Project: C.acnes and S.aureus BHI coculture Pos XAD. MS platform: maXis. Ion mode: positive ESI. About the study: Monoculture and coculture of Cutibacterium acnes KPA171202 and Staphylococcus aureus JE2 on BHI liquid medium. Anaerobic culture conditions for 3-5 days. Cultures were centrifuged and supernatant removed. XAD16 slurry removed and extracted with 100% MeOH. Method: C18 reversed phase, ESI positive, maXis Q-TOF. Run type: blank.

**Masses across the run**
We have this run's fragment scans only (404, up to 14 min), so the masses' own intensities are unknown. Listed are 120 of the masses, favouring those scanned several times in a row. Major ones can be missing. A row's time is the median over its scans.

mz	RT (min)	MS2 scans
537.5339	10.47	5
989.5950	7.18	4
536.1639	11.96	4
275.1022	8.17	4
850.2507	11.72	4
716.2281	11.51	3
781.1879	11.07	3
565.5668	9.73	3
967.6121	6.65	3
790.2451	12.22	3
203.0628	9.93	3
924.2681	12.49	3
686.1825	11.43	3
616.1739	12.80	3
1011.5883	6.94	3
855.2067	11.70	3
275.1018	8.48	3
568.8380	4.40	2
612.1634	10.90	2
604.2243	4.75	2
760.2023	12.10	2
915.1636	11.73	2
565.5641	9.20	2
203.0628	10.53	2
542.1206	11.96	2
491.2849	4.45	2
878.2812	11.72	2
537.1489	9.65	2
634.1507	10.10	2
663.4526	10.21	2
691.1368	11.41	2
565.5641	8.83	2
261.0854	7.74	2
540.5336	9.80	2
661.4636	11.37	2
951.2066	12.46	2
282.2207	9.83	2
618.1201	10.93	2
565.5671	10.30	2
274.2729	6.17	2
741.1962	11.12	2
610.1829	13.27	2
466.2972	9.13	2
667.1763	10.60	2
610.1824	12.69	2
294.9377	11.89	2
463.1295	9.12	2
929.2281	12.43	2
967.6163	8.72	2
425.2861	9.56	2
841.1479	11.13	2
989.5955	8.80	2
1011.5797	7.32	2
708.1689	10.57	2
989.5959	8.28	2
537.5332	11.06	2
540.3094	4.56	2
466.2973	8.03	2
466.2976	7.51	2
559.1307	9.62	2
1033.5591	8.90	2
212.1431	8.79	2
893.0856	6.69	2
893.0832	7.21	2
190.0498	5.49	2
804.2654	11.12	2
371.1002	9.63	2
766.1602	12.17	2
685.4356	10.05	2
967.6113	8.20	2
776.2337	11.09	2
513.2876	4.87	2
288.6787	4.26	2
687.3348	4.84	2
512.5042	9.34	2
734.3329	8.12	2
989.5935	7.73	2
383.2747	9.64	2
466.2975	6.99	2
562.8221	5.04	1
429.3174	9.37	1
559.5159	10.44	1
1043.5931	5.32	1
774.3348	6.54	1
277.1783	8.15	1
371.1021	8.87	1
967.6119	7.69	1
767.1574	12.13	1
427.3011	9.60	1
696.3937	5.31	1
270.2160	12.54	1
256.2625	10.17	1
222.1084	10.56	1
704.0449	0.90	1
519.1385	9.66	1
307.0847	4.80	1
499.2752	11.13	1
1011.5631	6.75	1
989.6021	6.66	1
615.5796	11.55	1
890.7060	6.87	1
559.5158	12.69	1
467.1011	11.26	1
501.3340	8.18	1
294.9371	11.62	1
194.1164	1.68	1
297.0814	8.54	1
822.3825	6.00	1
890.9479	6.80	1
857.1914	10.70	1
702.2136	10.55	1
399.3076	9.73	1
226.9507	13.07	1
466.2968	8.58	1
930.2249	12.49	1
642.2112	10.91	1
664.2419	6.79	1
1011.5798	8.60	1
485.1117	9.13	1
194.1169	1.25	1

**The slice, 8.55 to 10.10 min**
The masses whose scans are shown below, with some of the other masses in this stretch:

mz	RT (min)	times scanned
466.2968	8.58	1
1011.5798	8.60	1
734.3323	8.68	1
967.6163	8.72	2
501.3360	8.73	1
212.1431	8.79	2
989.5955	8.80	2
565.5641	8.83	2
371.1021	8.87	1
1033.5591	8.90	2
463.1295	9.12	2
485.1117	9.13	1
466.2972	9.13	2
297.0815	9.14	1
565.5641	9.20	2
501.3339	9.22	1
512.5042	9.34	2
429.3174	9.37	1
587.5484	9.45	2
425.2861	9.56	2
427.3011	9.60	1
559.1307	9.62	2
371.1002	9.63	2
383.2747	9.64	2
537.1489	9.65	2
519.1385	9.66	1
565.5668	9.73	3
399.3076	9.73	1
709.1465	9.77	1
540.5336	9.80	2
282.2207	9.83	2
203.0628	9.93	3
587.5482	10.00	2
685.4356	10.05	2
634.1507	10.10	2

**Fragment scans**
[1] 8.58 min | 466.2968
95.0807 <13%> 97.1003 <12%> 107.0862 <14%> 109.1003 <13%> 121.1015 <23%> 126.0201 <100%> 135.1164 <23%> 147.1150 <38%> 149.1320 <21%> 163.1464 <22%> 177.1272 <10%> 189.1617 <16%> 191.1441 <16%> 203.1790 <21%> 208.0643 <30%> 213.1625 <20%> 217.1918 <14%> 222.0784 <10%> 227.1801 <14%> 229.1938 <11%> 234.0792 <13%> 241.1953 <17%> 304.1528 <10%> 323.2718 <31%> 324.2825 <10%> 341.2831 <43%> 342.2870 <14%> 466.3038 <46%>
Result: The ion is C26H44NO4S+.
Peak assignments: 97.1003 = C7H13+ | 107.0862 = C8H11+ | 109.1003 = C8H13+ | 121.1015 = C9H13+ | 135.1164 = C10H15+ | 149.1320 = C11H17+ | 177.1272 = C12H17O+ | 203.1790 = C15H23+ | 208.0643 = C7H14NO4S+ | 213.1625 = C16H21+ | 222.0784 = C8H16NO4S+ | 227.1801 = C17H23+ | 229.1938 = C17H25+ | 234.0792 = C9H16NO4S+ | 241.1953 = C18H25+ | 304.1528 = C17H22NO4+ | 323.2718 = C24H35+ | 341.2831 = C24H37O+ (loss of C2H7NO3S)

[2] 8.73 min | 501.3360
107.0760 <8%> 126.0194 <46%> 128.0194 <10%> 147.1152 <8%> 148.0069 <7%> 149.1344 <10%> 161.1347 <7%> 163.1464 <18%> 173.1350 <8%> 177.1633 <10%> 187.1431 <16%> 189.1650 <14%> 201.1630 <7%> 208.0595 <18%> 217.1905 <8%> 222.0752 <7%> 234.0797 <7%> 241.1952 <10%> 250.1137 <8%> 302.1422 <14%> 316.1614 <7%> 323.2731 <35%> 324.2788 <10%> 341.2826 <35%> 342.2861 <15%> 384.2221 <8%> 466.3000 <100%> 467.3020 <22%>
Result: [M+NH4]+ of C26H45NO5S; probably Taurolithocholic acid, CC(CCC(=O)NCCS(=O)(=O)O)C1CCC2C3CCC4CC(O)CCC4(C)C3CCC12C or a near isomer.
Peak assignments: 148.0069 = C4H6NO3S+ | 161.1347 = C9H21S+ | 173.1350 = C10H21S+ | 177.1633 = C13H21+ | 187.1431 = C9H19N2O2+ | 201.1630 = C15H21+ | 208.0595 = C10H10NO4+ | 217.1905 = C11H25N2O2+ | 222.0752 = C11H12NO4+ | 234.0797 = C9H16NO4S+ | 241.1952 = C18H25+ | 302.1422 = C14H24NO4S+ (loss of C12H25NO) | 323.2731 = C24H35+ | 341.2826 = C24H37O+ | 466.3000 = C26H44NO4S+ (loss of H2O + NH3)
Possible structures for C26H45NO5S [M+NH4]+ (probability): Taurolithocholic acid, CC(CCC(=O)NCCS(=O)(=O)O)C1CCC2C3CCC4CC(O)CCC4(C)C3CCC12C: 0.20 | CC(CCC(=O)NCCS(=O)(=O)O)C1CCC2C3CCC4CC(O)CCC4(C)C3CC(C)C12: 0.03 | other: 0.77

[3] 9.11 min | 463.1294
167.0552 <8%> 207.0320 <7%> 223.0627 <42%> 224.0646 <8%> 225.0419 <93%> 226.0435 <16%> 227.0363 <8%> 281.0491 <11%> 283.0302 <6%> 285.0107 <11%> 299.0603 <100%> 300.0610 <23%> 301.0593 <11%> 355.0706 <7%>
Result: Formula: undetermined. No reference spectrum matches.

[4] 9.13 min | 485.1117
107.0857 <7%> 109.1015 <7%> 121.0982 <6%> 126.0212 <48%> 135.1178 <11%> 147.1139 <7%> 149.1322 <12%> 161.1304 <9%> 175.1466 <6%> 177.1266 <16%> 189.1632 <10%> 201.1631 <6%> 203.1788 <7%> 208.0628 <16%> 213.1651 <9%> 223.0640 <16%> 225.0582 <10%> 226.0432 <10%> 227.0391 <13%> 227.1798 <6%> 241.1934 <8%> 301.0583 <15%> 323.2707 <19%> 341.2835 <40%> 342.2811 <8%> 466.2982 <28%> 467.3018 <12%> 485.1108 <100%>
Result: Ion formula probably C23H21F3N2NaO3S+. This ion alone may not settle the call.
Peak assignments: 109.1015 = C8H13+ | 126.0212 = C2H8NO3S+ | 135.1178 = C7H16FO+ | 149.1322 = C11H17+ | 177.1266 = C12H17O+ | 201.1631 = C15H21+ | 225.0582 = C11H13O3S+ | 485.1108 = C23H21F3N2NaO3S+ (precursor)

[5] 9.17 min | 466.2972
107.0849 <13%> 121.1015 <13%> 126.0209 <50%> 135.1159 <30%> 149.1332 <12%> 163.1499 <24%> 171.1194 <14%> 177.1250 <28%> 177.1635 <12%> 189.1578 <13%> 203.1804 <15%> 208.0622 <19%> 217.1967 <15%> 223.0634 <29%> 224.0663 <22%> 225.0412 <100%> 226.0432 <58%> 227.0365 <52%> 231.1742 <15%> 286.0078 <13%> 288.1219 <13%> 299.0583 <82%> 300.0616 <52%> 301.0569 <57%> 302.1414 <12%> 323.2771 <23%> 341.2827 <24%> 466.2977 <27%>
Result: Ion formula probably C26H44NO4S+.

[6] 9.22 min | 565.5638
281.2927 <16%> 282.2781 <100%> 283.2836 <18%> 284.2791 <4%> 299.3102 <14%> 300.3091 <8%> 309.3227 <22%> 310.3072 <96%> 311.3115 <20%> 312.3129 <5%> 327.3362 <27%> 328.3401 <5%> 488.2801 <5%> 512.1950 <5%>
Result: The ion is C36H73N2O2+. This scan alone may not settle the call. Some main peaks are unassigned, so the spectrum may be mixed.

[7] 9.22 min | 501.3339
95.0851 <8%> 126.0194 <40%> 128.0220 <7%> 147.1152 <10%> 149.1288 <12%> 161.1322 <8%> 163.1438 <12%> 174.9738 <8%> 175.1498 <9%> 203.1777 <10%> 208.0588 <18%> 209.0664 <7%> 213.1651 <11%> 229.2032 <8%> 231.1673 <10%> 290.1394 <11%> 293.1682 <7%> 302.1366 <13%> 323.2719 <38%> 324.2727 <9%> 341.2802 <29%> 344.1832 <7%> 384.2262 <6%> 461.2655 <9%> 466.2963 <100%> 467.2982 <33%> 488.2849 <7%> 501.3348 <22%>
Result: [M+NH4]+ of C26H45NO5S; probably Taurolithocholic acid, CC(CCC(=O)NCCS(=O)(=O)O)C1CCC2C3CCC4CC(O)CCC4(C)C3CCC12C or a near isomer. Likely class: Steroids and steroid derivatives.
Peak assignments: 95.0851 = C7H11+ | 149.1288 = C6H17N2O2+ | 161.1322 = C12H17+ | 163.1438 = C7H19N2O2+ | 203.1777 = C15H23+ | 208.0588 = C10H10NO4+ | 323.2719 = C24H35+ | 341.2802 = C19H37N2O3+ (loss of C7H12O2S) | 466.2963 = C26H44NO4S+ (loss of H2O + NH3) | 501.3348 = C26H49N2O5S+ (precursor)
Possible structures for C26H45NO5S [M+NH4]+ (probability): Taurolithocholic acid, CC(CCC(=O)NCCS(=O)(=O)O)C1CCC2C3CCC4CC(O)CCC4(C)C3CCC12C: 0.20 | CC(CCC(=O)NCCS(=O)(=O)O)C1CCC2C3CCC4CC(O)CCC4(C)C3CC(C)C12: 0.03 | other: 0.77

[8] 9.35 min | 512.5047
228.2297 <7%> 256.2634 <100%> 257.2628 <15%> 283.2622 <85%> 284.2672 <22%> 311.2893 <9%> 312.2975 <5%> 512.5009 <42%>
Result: The ion is C32H66NO3+. This scan alone may not settle the call.
Peak assignments: 256.2634 = C16H34NO+ | 283.2622 = C18H35O2+ | 512.5009 = C32H66NO3+ (precursor)

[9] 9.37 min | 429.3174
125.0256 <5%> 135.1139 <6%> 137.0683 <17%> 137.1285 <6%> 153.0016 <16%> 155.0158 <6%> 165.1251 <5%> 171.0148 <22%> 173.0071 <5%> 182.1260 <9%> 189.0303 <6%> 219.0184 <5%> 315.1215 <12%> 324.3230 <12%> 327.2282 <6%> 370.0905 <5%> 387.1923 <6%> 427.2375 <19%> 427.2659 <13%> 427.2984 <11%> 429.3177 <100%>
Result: Ion formula probably C22H46NaO6+. This ion alone may not settle the call.

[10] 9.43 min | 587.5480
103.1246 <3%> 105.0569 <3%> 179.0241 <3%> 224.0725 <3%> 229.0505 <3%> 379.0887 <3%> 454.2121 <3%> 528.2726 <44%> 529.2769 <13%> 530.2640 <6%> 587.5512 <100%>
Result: The ion is C36H72N2NaO2+. This ion alone may not settle the call.

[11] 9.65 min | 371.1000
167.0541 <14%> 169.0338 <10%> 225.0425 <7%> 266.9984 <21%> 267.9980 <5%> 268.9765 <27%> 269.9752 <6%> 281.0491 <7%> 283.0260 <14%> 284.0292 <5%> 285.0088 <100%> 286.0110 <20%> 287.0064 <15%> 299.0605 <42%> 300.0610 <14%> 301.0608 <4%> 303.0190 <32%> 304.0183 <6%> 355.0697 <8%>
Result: Reads as siloxane background ion.

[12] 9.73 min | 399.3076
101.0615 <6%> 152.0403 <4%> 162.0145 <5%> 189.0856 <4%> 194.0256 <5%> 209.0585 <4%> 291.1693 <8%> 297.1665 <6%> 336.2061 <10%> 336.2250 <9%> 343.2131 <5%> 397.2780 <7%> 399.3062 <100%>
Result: Ion formula probably C21H44NaO5+. This ion alone may not settle the call.

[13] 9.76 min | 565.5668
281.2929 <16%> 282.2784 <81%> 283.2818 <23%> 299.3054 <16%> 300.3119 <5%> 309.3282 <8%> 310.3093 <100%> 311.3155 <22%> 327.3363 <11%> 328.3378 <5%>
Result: [M+H]+ of C36H72N2O2; probably N-[2-(hexadecanoylamino)ethyl]octadecanamide, CCCCCCCCCCCCCCCCCC(=O)NCCNC(=O)CCCCCCCCCCCCCCC or a near isomer.
Peak assignments: 281.2929 = C18H37N2+ | 282.2784 = C18H36NO+ | 299.3054 = C18H39N2O+ | 310.3093 = C20H40NO+ | 327.3363 = C20H43N2O+

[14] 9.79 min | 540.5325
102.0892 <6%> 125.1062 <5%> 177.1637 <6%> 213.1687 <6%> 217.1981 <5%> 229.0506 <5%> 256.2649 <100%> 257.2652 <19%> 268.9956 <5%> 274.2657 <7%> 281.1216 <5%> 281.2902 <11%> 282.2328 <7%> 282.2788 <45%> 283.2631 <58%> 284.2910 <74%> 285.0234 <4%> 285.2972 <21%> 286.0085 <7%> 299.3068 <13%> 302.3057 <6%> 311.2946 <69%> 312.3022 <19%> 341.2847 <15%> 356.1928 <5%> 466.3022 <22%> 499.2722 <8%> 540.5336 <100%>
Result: Ion formula probably C34H70NO3+. This scan alone may not settle the call.

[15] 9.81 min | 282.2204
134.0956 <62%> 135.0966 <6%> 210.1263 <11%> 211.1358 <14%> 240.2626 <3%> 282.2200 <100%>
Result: Tentatively N-phenyl-4-(2,4,4-trimethylpentan-2-yl)aniline, CC(C)(C)CC(C)(C)c1ccc(Nc2ccccc2)cc1 (C20H27N, [M+H]+). Likely class: Benzene and substituted derivatives.
Peak assignments: 134.0956 = C9H12N+ (loss of C11H16) | 210.1263 = C15H16N+ (loss of C5H12) | 211.1358 = C15H17N+• | 282.2200 = C20H28N+ (precursor)
Possible structures for C20H27N [M+H]+ (probability): N-phenyl-4-(2,4,4-trimethylpentan-2-yl)aniline, CC(C)(C)CC(C)(C)c1ccc(Nc2ccccc2)cc1: 0.56 | DBDPA, CC(C)(C)c1ccc(Nc2ccc(C(C)(C)C)cc2)cc1: 0.10 | 4-(2-methylheptan-2-yl)-N-phenylaniline, CCCCCC(C)(C)c1ccc(Nc2ccccc2)cc1: 0.06 | other: 0.28

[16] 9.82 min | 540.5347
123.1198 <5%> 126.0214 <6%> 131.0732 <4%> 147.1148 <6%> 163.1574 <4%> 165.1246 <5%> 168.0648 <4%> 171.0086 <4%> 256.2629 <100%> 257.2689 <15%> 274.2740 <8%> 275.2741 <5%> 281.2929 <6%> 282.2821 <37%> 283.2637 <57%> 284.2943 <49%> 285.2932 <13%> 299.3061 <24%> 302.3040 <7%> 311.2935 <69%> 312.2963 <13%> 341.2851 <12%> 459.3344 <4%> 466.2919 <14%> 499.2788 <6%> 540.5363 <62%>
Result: Ion formula probably C34H70NO3+. This scan alone may not settle the call.
Peak assignments: 256.2629 = C16H34NO+ | 274.2740 = C16H36NO2+ | 275.2741 = C20H35+ | 283.2637 = C18H35O2+ | 284.2943 = C18H38NO+ | 302.3040 = C18H40NO2+ | 311.2935 = C20H39O2+ | 540.5363 = C34H70NO3+ (precursor)

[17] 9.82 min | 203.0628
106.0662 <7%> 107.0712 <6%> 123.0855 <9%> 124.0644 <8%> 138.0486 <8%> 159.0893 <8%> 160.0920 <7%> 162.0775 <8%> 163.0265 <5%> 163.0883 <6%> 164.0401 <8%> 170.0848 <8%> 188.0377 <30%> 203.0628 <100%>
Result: The ion is C11H11N2S+. This scan alone may not settle the call.

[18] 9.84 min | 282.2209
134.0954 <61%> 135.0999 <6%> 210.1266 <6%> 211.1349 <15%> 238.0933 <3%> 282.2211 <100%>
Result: Tentatively N-phenyl-4-(2,4,4-trimethylpentan-2-yl)aniline, CC(C)(C)CC(C)(C)c1ccc(Nc2ccccc2)cc1 (C20H27N, [M+H]+).
Peak assignments: 134.0954 = C9H12N+ (loss of C11H16) | 210.1266 = C15H16N+ (loss of C5H12) | 211.1349 = C15H17N+• | 282.2211 = C20H28N+ (precursor)
Possible structures for C20H27N [M+H]+ (probability): N-phenyl-4-(2,4,4-trimethylpentan-2-yl)aniline, CC(C)(C)CC(C)(C)c1ccc(Nc2ccccc2)cc1: 0.57 | DBDPA, CC(C)(C)c1ccc(Nc2ccc(C(C)(C)C)cc2)cc1: 0.10 | 4-(2-methylheptan-2-yl)-N-phenylaniline, CCCCCC(C)(C)c1ccc(Nc2ccccc2)cc1: 0.06 | other: 0.27

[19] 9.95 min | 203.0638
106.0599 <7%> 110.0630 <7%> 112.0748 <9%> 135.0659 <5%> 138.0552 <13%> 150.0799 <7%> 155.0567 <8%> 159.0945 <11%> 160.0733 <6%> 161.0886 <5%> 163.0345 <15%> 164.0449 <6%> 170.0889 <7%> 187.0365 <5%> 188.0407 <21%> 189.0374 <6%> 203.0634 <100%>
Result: Ion formula probably C11H11N2S+. This scan alone may not settle the call.

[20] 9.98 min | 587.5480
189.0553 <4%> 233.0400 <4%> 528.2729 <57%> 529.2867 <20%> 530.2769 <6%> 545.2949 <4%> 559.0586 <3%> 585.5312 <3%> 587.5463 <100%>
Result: The ion is C36H72N2NaO2+. This ion alone may not settle the call.

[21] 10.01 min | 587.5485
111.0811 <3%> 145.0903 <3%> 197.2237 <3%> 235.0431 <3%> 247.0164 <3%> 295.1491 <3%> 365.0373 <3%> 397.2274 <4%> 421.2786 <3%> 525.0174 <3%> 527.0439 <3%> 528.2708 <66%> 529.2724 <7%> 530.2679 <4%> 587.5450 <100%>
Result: The ion is C36H72N2NaO2+. This ion alone may not settle the call.

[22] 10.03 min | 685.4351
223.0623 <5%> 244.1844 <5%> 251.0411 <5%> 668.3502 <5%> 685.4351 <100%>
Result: Ion formula probably C42H63NaO4P+. This ion alone may not settle the call.

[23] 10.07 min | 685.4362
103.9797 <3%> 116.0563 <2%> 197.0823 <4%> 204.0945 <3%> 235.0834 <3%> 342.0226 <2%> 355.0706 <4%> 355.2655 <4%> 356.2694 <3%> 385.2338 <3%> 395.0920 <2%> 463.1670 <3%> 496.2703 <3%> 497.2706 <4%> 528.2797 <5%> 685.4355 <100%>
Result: Ion formula probably C42H63NaO4P+. This ion alone may not settle the call.

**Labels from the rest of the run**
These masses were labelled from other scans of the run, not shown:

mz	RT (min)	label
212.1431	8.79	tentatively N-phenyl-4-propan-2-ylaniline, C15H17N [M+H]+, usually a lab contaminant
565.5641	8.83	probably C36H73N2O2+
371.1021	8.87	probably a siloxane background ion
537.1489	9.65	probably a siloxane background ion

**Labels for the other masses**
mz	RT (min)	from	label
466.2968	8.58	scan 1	C26H44NO4S+
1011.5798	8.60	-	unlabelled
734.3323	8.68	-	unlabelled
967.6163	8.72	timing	probably [2M+H]+ of the molecule that gives 501.3360 (likely Taurolithocholic acid or an isomer)
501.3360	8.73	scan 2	likely Taurolithocholic acid or an isomer, C26H45NO5S [M+NH4]+
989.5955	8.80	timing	probably [2M+Na]+ of the molecule that gives 501.3360 (likely Taurolithocholic acid or an isomer)
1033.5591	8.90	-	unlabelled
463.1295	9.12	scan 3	unlabelled
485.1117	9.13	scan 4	tentatively C23H21F3N2NaO3S+
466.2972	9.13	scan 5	tentatively C26H44NO4S+
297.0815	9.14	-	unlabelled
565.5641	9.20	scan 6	probably C36H73N2O2+ (the spectrum may be mixed)
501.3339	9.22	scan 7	likely Taurolithocholic acid or an isomer, C26H45NO5S [M+NH4]+
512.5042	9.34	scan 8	probably C32H66NO3+
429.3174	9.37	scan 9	tentatively C22H46NaO6+
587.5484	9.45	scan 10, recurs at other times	probably C36H72N2NaO2+ (perhaps background, or a peak's tail)
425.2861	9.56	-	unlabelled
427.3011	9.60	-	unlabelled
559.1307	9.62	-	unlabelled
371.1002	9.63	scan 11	probably a siloxane background ion
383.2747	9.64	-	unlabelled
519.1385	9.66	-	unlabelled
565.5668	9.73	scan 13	likely N-[2-(hexadecanoylamino)ethyl]octadecanamide or an isomer, C36H72N2O2 [M+H]+, usually a lab contaminant
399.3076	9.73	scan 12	tentatively C21H44NaO5+
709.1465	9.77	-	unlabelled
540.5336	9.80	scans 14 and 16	tentatively C34H70NO3+
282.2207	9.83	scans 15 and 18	tentatively N-phenyl-4-(2,4,4-trimethylpentan-2-yl)aniline, C20H27N [M+H]+, usually a lab contaminant
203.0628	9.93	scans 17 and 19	probably C11H11N2S+
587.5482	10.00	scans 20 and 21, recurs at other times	probably C36H72N2NaO2+ (perhaps background, or a peak's tail)
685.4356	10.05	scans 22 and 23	tentatively C42H63NaO4P+
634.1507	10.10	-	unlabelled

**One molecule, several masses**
- At 8.73 min, 3 masses probably come from one molecule, likely Taurolithocholic acid or an isomer (C26H45NO5S): 501.3360 [M+NH4]+, 967.6163 [2M+H]+ and 989.5955 [2M+Na]+.